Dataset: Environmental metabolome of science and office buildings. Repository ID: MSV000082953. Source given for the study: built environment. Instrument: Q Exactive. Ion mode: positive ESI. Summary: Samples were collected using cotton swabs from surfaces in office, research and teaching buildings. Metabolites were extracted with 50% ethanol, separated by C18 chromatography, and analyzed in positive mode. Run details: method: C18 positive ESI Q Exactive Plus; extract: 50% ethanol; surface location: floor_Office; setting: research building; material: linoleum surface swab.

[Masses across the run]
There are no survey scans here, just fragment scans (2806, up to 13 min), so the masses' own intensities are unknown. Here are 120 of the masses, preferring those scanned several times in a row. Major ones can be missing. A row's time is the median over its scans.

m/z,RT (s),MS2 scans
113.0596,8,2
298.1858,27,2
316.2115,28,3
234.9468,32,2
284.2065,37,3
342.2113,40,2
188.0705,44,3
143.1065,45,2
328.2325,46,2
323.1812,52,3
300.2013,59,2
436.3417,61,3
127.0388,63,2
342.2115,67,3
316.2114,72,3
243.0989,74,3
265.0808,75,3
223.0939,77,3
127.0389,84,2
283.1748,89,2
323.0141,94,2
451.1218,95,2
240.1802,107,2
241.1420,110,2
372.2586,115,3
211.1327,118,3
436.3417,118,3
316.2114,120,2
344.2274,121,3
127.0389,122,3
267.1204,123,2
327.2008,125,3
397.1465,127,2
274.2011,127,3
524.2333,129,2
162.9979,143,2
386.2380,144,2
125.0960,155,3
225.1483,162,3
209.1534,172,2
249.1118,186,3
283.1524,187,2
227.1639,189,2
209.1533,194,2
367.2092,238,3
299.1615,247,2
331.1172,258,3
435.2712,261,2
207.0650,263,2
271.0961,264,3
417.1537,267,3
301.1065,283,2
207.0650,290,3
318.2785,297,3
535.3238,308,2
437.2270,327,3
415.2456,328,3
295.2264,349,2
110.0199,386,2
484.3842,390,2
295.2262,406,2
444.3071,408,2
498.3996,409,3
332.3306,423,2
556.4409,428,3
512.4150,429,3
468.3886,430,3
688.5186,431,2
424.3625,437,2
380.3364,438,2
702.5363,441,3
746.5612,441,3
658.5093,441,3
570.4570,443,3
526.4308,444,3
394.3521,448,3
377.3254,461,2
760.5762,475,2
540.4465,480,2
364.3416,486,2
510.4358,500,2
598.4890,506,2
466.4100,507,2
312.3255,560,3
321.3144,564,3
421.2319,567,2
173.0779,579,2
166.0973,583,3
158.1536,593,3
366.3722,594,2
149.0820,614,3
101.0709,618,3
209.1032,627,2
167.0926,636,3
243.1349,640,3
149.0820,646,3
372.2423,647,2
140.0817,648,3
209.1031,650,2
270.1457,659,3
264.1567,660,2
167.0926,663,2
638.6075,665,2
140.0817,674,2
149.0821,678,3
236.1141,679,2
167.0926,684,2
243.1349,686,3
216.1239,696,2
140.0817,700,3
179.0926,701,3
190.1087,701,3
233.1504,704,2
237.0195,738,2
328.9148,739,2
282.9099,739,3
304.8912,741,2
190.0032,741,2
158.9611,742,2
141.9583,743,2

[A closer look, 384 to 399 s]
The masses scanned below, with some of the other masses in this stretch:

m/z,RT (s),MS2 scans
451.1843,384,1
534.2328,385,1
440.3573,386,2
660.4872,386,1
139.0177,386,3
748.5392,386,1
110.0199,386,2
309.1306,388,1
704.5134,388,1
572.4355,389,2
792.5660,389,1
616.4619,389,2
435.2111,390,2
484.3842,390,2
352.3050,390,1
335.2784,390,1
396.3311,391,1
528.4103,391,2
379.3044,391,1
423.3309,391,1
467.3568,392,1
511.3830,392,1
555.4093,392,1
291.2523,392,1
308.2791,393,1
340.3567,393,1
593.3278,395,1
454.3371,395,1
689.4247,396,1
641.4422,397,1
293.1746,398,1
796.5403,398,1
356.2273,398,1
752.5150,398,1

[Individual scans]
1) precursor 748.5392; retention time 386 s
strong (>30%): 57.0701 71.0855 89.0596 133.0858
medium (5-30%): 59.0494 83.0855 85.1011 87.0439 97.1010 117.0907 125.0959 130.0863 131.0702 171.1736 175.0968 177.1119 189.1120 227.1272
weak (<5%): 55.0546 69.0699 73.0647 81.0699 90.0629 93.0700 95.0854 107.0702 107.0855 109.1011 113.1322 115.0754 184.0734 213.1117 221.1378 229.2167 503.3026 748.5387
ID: Tentatively CCCCCCCCCCOCCOCCOCCOCCOCCOCCOCCOCCOCCOCCOCCOCCOCCO or a related isomer (C36H74O14, [M+NH4]+). Confidence 0.51.
Peaks:
57.0701 = C4H9+
59.0494 = C3H7O+
71.0855 = C5H11+
73.0647 = C4H9O+
83.0855 = C6H11+
85.1011 = C6H13+
87.0439 = C4H7O2+
89.0596 = C4H9O2+
97.1010 = C7H13+
109.1011 = C8H13+
117.0907 = C6H13O2+
125.0959 = C8H13O+
131.0702 = C6H11O3+
133.0858 = C6H13O3+
171.1736 = C11H23O+
175.0968 = C8H15O4+
177.1119 = C8H17O4+
189.1120 = C9H17O4+
221.1378 = C10H21O5+
227.1272 = C12H19O4+
229.2167 = C14H29O2+
748.5387 = precursor
Candidates for C36H74O14 [M+NH4]+, with the chance of each:
CCCCCCCCCCOCCOCCOCCOCCOCCOCCOCCOCCOCCOCCOCCOCCOCCO (0.38)
something else (0.62)

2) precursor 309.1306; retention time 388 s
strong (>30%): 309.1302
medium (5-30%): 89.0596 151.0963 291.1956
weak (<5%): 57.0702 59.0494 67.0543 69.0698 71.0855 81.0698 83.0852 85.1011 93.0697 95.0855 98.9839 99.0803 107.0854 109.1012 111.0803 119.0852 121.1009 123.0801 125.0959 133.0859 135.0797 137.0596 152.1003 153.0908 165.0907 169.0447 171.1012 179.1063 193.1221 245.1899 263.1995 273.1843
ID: Likely formula C14H22O6 ([M+Na]+, ion C14H22NaO6+). This ion alone may not settle the call. Confidence 0.74.
Peaks:
57.0702 = C4H9+
59.0494 = C3H7O+
67.0543 = C5H7+
69.0698 = C5H9+
71.0855 = C5H11+
81.0698 = C6H9+
83.0852 = C6H11+
85.1011 = C6H13+
89.0596 = C4H9O2+
93.0697 = C7H9+
95.0855 = C7H11+
99.0803 = C6H11O+
107.0854 = C8H11+
109.1012 = C8H13+
111.0803 = C7H11O+ loss of C7H11NaO5
119.0852 = C9H11+ loss of C5H11NaO6
121.1009 = C9H13+ loss of C5H9NaO6
123.0801 = C8H11O+ loss of C6H11NaO5
125.0959 = C8H13O+ loss of C6H9NaO5
133.0859 = C6H13O3+ loss of C8H9NaO3
135.0797 = C9H11O+ loss of C5H11NaO5
137.0596 = C8H9O2+ loss of C6H13NaO4
151.0963 = C6H15O4+ loss of C8H7NaO2
153.0908 = C9H13O2+ loss of C5H9NaO4
165.0907 = C10H13O2+ loss of C4H9NaO4
171.1012 = C9H15O3+ loss of C5H7NaO3
179.1063 = C11H15O2+ loss of C3H7NaO4
193.1221 = C12H17O2+ loss of C2H5NaO4
309.1302 = precursor

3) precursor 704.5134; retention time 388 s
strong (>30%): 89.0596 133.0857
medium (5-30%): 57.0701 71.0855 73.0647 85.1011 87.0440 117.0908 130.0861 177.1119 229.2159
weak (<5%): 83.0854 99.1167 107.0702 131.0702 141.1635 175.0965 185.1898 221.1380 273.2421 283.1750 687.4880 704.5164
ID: Tentatively CCCCCCCCCCOCCOCCOCCOCCOCCOCCOCCOCCOCCOCCOCCOCCO or a related isomer (C34H70O13, [M+NH4]+). Confidence 0.53.
Peaks:
57.0701 = C4H9+
71.0855 = C5H11+
73.0647 = C4H9O+
85.1011 = C6H13+
87.0440 = C4H7O2+
89.0596 = C4H9O2+
117.0908 = C6H13O2+
133.0857 = C6H13O3+
177.1119 = C8H17O4+
229.2159 = C14H29O2+
273.2421 = C16H33O3+
704.5164 = precursor

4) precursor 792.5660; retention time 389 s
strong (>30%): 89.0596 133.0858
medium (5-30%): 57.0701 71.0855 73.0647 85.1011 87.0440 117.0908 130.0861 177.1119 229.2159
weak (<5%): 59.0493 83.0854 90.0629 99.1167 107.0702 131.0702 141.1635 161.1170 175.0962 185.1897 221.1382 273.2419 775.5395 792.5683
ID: Likely CCCCCCCCCCOCCOCCOCCOCCOCCOCCOCCOCCOCCOCCOCCOCCOCCOCCO or a close isomer (C38H78O15, [M+NH4]+). Confidence 0.71.
Peaks:
57.0701 = C4H9+
71.0855 = C5H11+
73.0647 = C4H9O+
85.1011 = C6H13+
87.0440 = C4H7O2+
89.0596 = C4H9O2+
117.0908 = C6H13O2+
131.0702 = C6H11O3+
133.0858 = C6H13O3+
177.1119 = C8H17O4+
229.2159 = C14H29O2+
273.2419 = C16H33O3+
792.5683 = precursor

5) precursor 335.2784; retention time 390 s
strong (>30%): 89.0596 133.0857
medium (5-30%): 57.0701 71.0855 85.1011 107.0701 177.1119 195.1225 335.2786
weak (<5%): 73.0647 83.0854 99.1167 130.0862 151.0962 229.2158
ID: Tentatively 2-[2-[2-(2-decoxyethoxy)ethoxy]ethoxy]ethanol, CCCCCCCCCCOCCOCCOCCOCCO or a related isomer (C18H38O5, [M+H]+). Confidence 0.70. Likely class: Organooxygen compounds.
Peaks:
57.0701 = C4H9+
71.0855 = C5H11+
85.1011 = C6H13+
107.0701 = C4H11O3+
151.0962 = C6H15O4+ loss of C12H24O
195.1225 = C8H19O5+ loss of C10H20
335.2786 = precursor

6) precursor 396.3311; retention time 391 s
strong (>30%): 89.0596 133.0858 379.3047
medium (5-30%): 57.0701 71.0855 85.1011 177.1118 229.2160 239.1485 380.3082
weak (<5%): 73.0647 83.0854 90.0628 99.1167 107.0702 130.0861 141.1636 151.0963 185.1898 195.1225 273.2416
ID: Tentatively 2-[2-[2-[2-(2-decoxyethoxy)ethoxy]ethoxy]ethoxy]ethanol, CCCCCCCCCCOCCOCCOCCOCCOCCO or a related isomer (C20H42O6, [M+NH4]+). Confidence 0.53.
Peaks:
57.0701 = C4H9+
71.0855 = C5H11+
73.0647 = C4H9O+
85.1011 = C6H13+
89.0596 = C4H9O2+
133.0858 = C6H13O3+
177.1118 = C8H17O4+
239.1485 = C10H23O6+ loss of C10H23N
379.3047 = C20H43O6+ loss of NH3

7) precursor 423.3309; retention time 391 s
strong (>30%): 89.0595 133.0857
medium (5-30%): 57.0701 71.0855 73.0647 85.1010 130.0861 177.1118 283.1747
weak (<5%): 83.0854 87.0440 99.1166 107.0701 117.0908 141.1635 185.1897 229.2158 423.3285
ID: Tentatively CCCCCCCCCCOCCOCCOCCOCCOCCOCCO or a related isomer (C22H46O7, [M+H]+). Confidence 0.60.
Peaks:
57.0701 = C4H9+
71.0855 = C5H11+
73.0647 = C4H9O+
85.1010 = C6H13+
89.0595 = C4H9O2+
133.0857 = C6H13O3+
177.1118 = C8H17O4+
283.1747 = C12H27O7+ loss of C10H20
423.3285 = precursor

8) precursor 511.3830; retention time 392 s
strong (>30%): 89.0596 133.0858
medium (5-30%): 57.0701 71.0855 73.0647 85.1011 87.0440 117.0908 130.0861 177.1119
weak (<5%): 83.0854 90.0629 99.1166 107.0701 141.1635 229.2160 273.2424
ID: Tentatively CCCCCCCCCCOCCOCCOCCOCCOCCOCCOCCOCCO or a related isomer (C26H54O9, [M+H]+). Confidence 0.62.
Peaks:
57.0701 = C4H9+
71.0855 = C5H11+
73.0647 = C4H9O+
85.1011 = C6H13+
87.0440 = C4H7O2+
89.0596 = C4H9O2+
117.0908 = C6H13O2+
133.0858 = C6H13O3+
177.1119 = C8H17O4+
229.2160 = C14H29O2+

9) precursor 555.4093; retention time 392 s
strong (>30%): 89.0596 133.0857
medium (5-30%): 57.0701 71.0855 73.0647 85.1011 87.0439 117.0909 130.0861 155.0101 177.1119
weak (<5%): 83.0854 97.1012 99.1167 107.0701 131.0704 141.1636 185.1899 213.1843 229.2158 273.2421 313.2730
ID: Tentatively CCCCCCCCCCOCCOCCOCCOCCOCCOCCOCCOCCOCCO or a related isomer (C28H58O10, [M+H]+). Confidence 0.51. Likely class: Organooxygen compounds.
Peaks:
57.0701 = C4H9+
71.0855 = C5H11+
73.0647 = C4H9O+
83.0854 = C6H11+
85.1011 = C6H13+
87.0439 = C4H7O2+
89.0596 = C4H9O2+
117.0909 = C6H13O2+
133.0857 = C6H13O3+
177.1119 = C8H17O4+
213.1843 = C13H25O2+
229.2158 = C14H29O2+

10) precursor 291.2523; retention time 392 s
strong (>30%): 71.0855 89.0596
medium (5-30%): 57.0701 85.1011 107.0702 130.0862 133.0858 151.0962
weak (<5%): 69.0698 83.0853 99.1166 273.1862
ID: Tentatively 2-[2-(2-decoxyethoxy)ethoxy]ethanol, CCCCCCCCCCOCCOCCOCCO or a related isomer (C16H34O4, [M+H]+). Confidence 0.54.
Peaks:
57.0701 = C4H9+
71.0855 = C5H11+
85.1011 = C6H13+
107.0702 = C4H11O3+ loss of C12H24O
151.0962 = C6H15O4+ loss of C10H20

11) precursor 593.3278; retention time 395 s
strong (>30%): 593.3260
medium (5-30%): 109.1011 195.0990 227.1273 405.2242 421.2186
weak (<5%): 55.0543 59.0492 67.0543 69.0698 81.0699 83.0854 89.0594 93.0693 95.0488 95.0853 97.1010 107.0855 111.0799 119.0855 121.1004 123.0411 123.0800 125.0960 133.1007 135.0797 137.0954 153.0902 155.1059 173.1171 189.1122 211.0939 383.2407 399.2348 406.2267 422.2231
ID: Ion formula probably C30H50NaO10+.
Peaks:
55.0543 = C4H7+
59.0492 = C3H7O+
67.0543 = C5H7+
69.0698 = C5H9+
81.0699 = C6H9+
83.0854 = C6H11+
89.0594 = C4H9O2+
93.0693 = C7H9+
95.0853 = C7H11+
97.1010 = C7H13+
107.0855 = C8H11+
109.1011 = C8H13+
111.0799 = C7H11O+
119.0855 = C9H11+
121.1004 = C9H13+
123.0411 = C5H8NaO2+
125.0960 = C8H13O+
135.0797 = C9H11O+
153.0902 = C9H13O2+
173.1171 = C9H17O3+
189.1122 = C9H17O4+
195.0990 = C9H16NaO3+
211.0939 = C9H16NaO4+
227.1273 = C12H19O4+
383.2407 = C19H36NaO6+
399.2348 = C19H36NaO7+ loss of C11H14O3
405.2242 = C21H34NaO6+ loss of C9H16O4
421.2186 = C21H34NaO7+ loss of C9H16O3
593.3260 = precursor

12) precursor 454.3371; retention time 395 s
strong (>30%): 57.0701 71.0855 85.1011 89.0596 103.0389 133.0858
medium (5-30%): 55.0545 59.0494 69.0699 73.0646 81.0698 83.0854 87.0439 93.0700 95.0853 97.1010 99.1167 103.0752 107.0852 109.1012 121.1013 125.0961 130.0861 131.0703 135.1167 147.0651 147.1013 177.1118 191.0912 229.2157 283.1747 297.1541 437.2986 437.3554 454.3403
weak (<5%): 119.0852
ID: Likely formula C22H44O8 ([M+NH4]+, ion C22H48NO8+). Confidence 0.96.
Peaks:
55.0545 = C4H7+
57.0701 = C4H9+
59.0494 = C3H7O+
69.0699 = C5H9+
71.0855 = C5H11+
73.0646 = C4H9O+
81.0698 = C6H9+
83.0854 = C6H11+
85.1011 = C6H13+
87.0439 = C4H7O2+
89.0596 = C4H9O2+
93.0700 = C7H9+
95.0853 = C7H11+
97.1010 = C7H13+
99.1167 = C7H15+
103.0389 = C4H7O3+
103.0752 = C5H11O2+
107.0852 = C8H11+
109.1012 = C8H13+
119.0852 = C9H11+
121.1013 = C9H13+
125.0961 = C8H13O+
131.0703 = C6H11O3+
133.0858 = C6H13O3+
135.1167 = C10H15+
147.0651 = C6H11O4+
147.1013 = C7H15O3+
177.1118 = C8H17O4+
191.0912 = C8H15O5+
229.2157 = C14H29O2+
283.1747 = C12H27O7+ loss of C10H21NO
297.1541 = C12H25O8+ loss of C10H23N
454.3403 = precursor
Candidates for C22H44O8 [M+NH4]+, with the chance of each:
CCCCCCCCCCOCCOCCOCCOCCOCCOCC(=O)O (0.24)
something else (0.76)

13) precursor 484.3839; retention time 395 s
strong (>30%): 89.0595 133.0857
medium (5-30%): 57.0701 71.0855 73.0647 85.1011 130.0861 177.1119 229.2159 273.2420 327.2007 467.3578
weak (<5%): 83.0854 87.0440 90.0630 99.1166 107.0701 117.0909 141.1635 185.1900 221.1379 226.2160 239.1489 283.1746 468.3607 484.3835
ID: Tentatively CCCCCCCCCCOCCOCCOCCOCCOCCOCCOCCO or a related isomer (C24H50O8, [M+NH4]+). Confidence 0.68. Likely class: Organooxygen compounds.
Peaks:
57.0701 = C4H9+
71.0855 = C5H11+
73.0647 = C4H9O+
83.0854 = C6H11+
85.1011 = C6H13+
89.0595 = C4H9O2+
117.0909 = C6H13O2+
133.0857 = C6H13O3+
177.1119 = C8H17O4+
229.2159 = C14H29O2+
327.2007 = C14H31O8+ loss of C10H23N
467.3578 = C24H51O8+ loss of NH3
484.3835 = precursor

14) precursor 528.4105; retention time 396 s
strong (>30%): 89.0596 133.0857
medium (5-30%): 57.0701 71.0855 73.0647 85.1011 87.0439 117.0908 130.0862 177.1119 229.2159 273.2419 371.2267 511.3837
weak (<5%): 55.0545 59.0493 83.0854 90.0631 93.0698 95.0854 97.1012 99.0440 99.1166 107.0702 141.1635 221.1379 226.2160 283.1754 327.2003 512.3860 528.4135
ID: Elutes with scan 8, and the two masses fit one molecule, C26H54O9, as [M+H]+ there and [M+NH4]+ here. Likely CCCCCCCCCCOCCOCCOCCOCCOCCOCCOCCOCCO or a close isomer (C26H54O9, [M+NH4]+). Confidence 0.70.
Peaks:
57.0701 = C4H9+
71.0855 = C5H11+
73.0647 = C4H9O+
85.1011 = C6H13+
87.0439 = C4H7O2+
89.0596 = C4H9O2+
117.0908 = C6H13O2+
133.0857 = C6H13O3+
141.1635 = C10H21+
177.1119 = C8H17O4+
229.2159 = C14H29O2+
273.2419 = C16H33O3+
371.2267 = C16H35O9+ loss of C10H23N
511.3837 = C26H55O9+ loss of NH3
528.4135 = precursor

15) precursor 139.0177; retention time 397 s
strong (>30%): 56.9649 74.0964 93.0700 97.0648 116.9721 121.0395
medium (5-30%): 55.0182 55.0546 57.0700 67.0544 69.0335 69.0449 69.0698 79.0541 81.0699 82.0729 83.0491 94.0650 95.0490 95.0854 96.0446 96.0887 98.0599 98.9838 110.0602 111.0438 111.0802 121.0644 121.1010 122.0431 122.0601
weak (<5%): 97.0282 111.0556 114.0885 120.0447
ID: Small ions: 55.0546 C4H7+.

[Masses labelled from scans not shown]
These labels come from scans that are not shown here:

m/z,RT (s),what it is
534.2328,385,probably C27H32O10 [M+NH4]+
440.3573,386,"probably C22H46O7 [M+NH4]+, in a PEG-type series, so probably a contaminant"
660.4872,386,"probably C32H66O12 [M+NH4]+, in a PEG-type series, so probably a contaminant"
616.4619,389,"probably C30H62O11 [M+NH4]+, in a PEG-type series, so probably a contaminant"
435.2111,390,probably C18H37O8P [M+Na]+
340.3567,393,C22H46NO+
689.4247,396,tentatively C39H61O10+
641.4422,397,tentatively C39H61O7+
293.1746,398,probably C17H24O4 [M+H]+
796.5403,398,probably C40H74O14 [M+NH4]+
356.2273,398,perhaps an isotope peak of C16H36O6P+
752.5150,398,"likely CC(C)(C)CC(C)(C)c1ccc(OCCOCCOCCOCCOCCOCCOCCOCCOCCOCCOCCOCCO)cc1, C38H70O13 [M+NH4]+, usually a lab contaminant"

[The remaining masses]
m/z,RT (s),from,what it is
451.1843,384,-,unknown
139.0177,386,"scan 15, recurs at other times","unknown (perhaps background, or a peak's tail)"
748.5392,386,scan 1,"tentatively CCCCCCCCCCOCCOCCOCCOCCOCCOCCOCCOCCOCCOCCOCCOCCOCCO or an isomer, C36H74O14 [M+NH4]+, usually a lab contaminant"
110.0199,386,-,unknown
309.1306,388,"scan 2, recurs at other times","probably C14H22O6 [M+Na]+ (perhaps background, or a peak's tail)"
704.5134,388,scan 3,"tentatively CCCCCCCCCCOCCOCCOCCOCCOCCOCCOCCOCCOCCOCCOCCOCCO or an isomer, C34H70O13 [M+NH4]+, usually a lab contaminant"
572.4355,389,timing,"probably [M+NH4]+ of the molecule that gives 555.4093 (tentatively CCCCCCCCCCOCCOCCOCCOCCOCCOCCOCCOCCOCCO or an isomer), usually a lab contaminant"
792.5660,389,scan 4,"likely CCCCCCCCCCOCCOCCOCCOCCOCCOCCOCCOCCOCCOCCOCCOCCOCCOCCO or an isomer, C38H78O15 [M+NH4]+, usually a lab contaminant"
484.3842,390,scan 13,"tentatively CCCCCCCCCCOCCOCCOCCOCCOCCOCCOCCO or an isomer, C24H50O8 [M+NH4]+, usually a lab contaminant"
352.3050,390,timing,"probably [M+NH4]+ of the molecule that gives 335.2784 (C18H38O5), usually a lab contaminant"
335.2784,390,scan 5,"tentatively 2-[2-[2-(2-decoxyethoxy)ethoxy]ethoxy]ethanol or an isomer, C18H38O5 [M+H]+, usually a lab contaminant"
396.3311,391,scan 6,"tentatively 2-[2-[2-[2-(2-decoxyethoxy)ethoxy]ethoxy]ethoxy]ethanol or an isomer, C20H42O6 [M+NH4]+, usually a lab contaminant"
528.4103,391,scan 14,"likely CCCCCCCCCCOCCOCCOCCOCCOCCOCCOCCOCCO or an isomer, C26H54O9 [M+NH4]+, usually a lab contaminant"
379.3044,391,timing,"probably [M+H]+ of the molecule that gives 396.3311 (C20H42O6), usually a lab contaminant"
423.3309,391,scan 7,"tentatively CCCCCCCCCCOCCOCCOCCOCCOCCOCCO or an isomer, C22H46O7 [M+H]+, usually a lab contaminant"
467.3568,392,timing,"probably [M+H]+ of the molecule that gives 484.3842 (tentatively CCCCCCCCCCOCCOCCOCCOCCOCCOCCOCCO or an isomer), usually a lab contaminant"
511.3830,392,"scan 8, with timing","probably [M+H]+ of the molecule that gives 528.4103 (likely CCCCCCCCCCOCCOCCOCCOCCOCCOCCOCCOCCO or an isomer), usually a lab contaminant"
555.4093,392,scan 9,"tentatively CCCCCCCCCCOCCOCCOCCOCCOCCOCCOCCOCCOCCO or an isomer, C28H58O10 [M+H]+, usually a lab contaminant"
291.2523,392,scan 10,"tentatively 2-[2-(2-decoxyethoxy)ethoxy]ethanol or an isomer, C16H34O4 [M+H]+, usually a lab contaminant"
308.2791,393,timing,"probably [M+NH4]+ of the molecule that gives 291.2523 (tentatively 2-[2-(2-decoxyethoxy)ethoxy]ethanol or an isomer), usually a lab contaminant"
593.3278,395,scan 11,tentatively C30H50NaO10+
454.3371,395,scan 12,probably C22H44O8 [M+NH4]+

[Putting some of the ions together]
- At 390 s, 2 masses probably come from one molecule, tentatively CCCCCCCCCCOCCOCCOCCOCCOCCOCCOCCO or an isomer (C24H50O8), usually a lab contaminant: 484.3842 [M+NH4]+ and 467.3568 [M+H]+.
- At 390 s, 2 masses probably come from one molecule, tentatively 2-[2-[2-(2-decoxyethoxy)ethoxy]ethoxy]ethanol or an isomer (C18H38O5), usually a lab contaminant: 335.2784 [M+H]+ and 352.3050 [M+NH4]+.
- At 391 s, 2 masses probably come from one molecule, tentatively 2-[2-[2-[2-(2-decoxyethoxy)ethoxy]ethoxy]ethoxy]ethanol or an isomer (C20H42O6), usually a lab contaminant: 396.3311 [M+NH4]+ and 379.3044 [M+H]+.
- At 391 s, 2 masses probably come from one molecule, likely CCCCCCCCCCOCCOCCOCCOCCOCCOCCOCCOCCO or an isomer (C26H54O9), usually a lab contaminant: 528.4103 [M+NH4]+ and 511.3830 [M+H]+.
- At 392 s, 2 masses probably come from one molecule, tentatively CCCCCCCCCCOCCOCCOCCOCCOCCOCCOCCOCCOCCO or an isomer (C28H58O10), usually a lab contaminant: 555.4093 [M+H]+ and 572.4355 [M+NH4]+.
- At 392 s, 2 masses probably come from one molecule, tentatively 2-[2-(2-decoxyethoxy)ethoxy]ethanol or an isomer (C16H34O4), usually a lab contaminant: 291.2523 [M+H]+ and 308.2791 [M+NH4]+.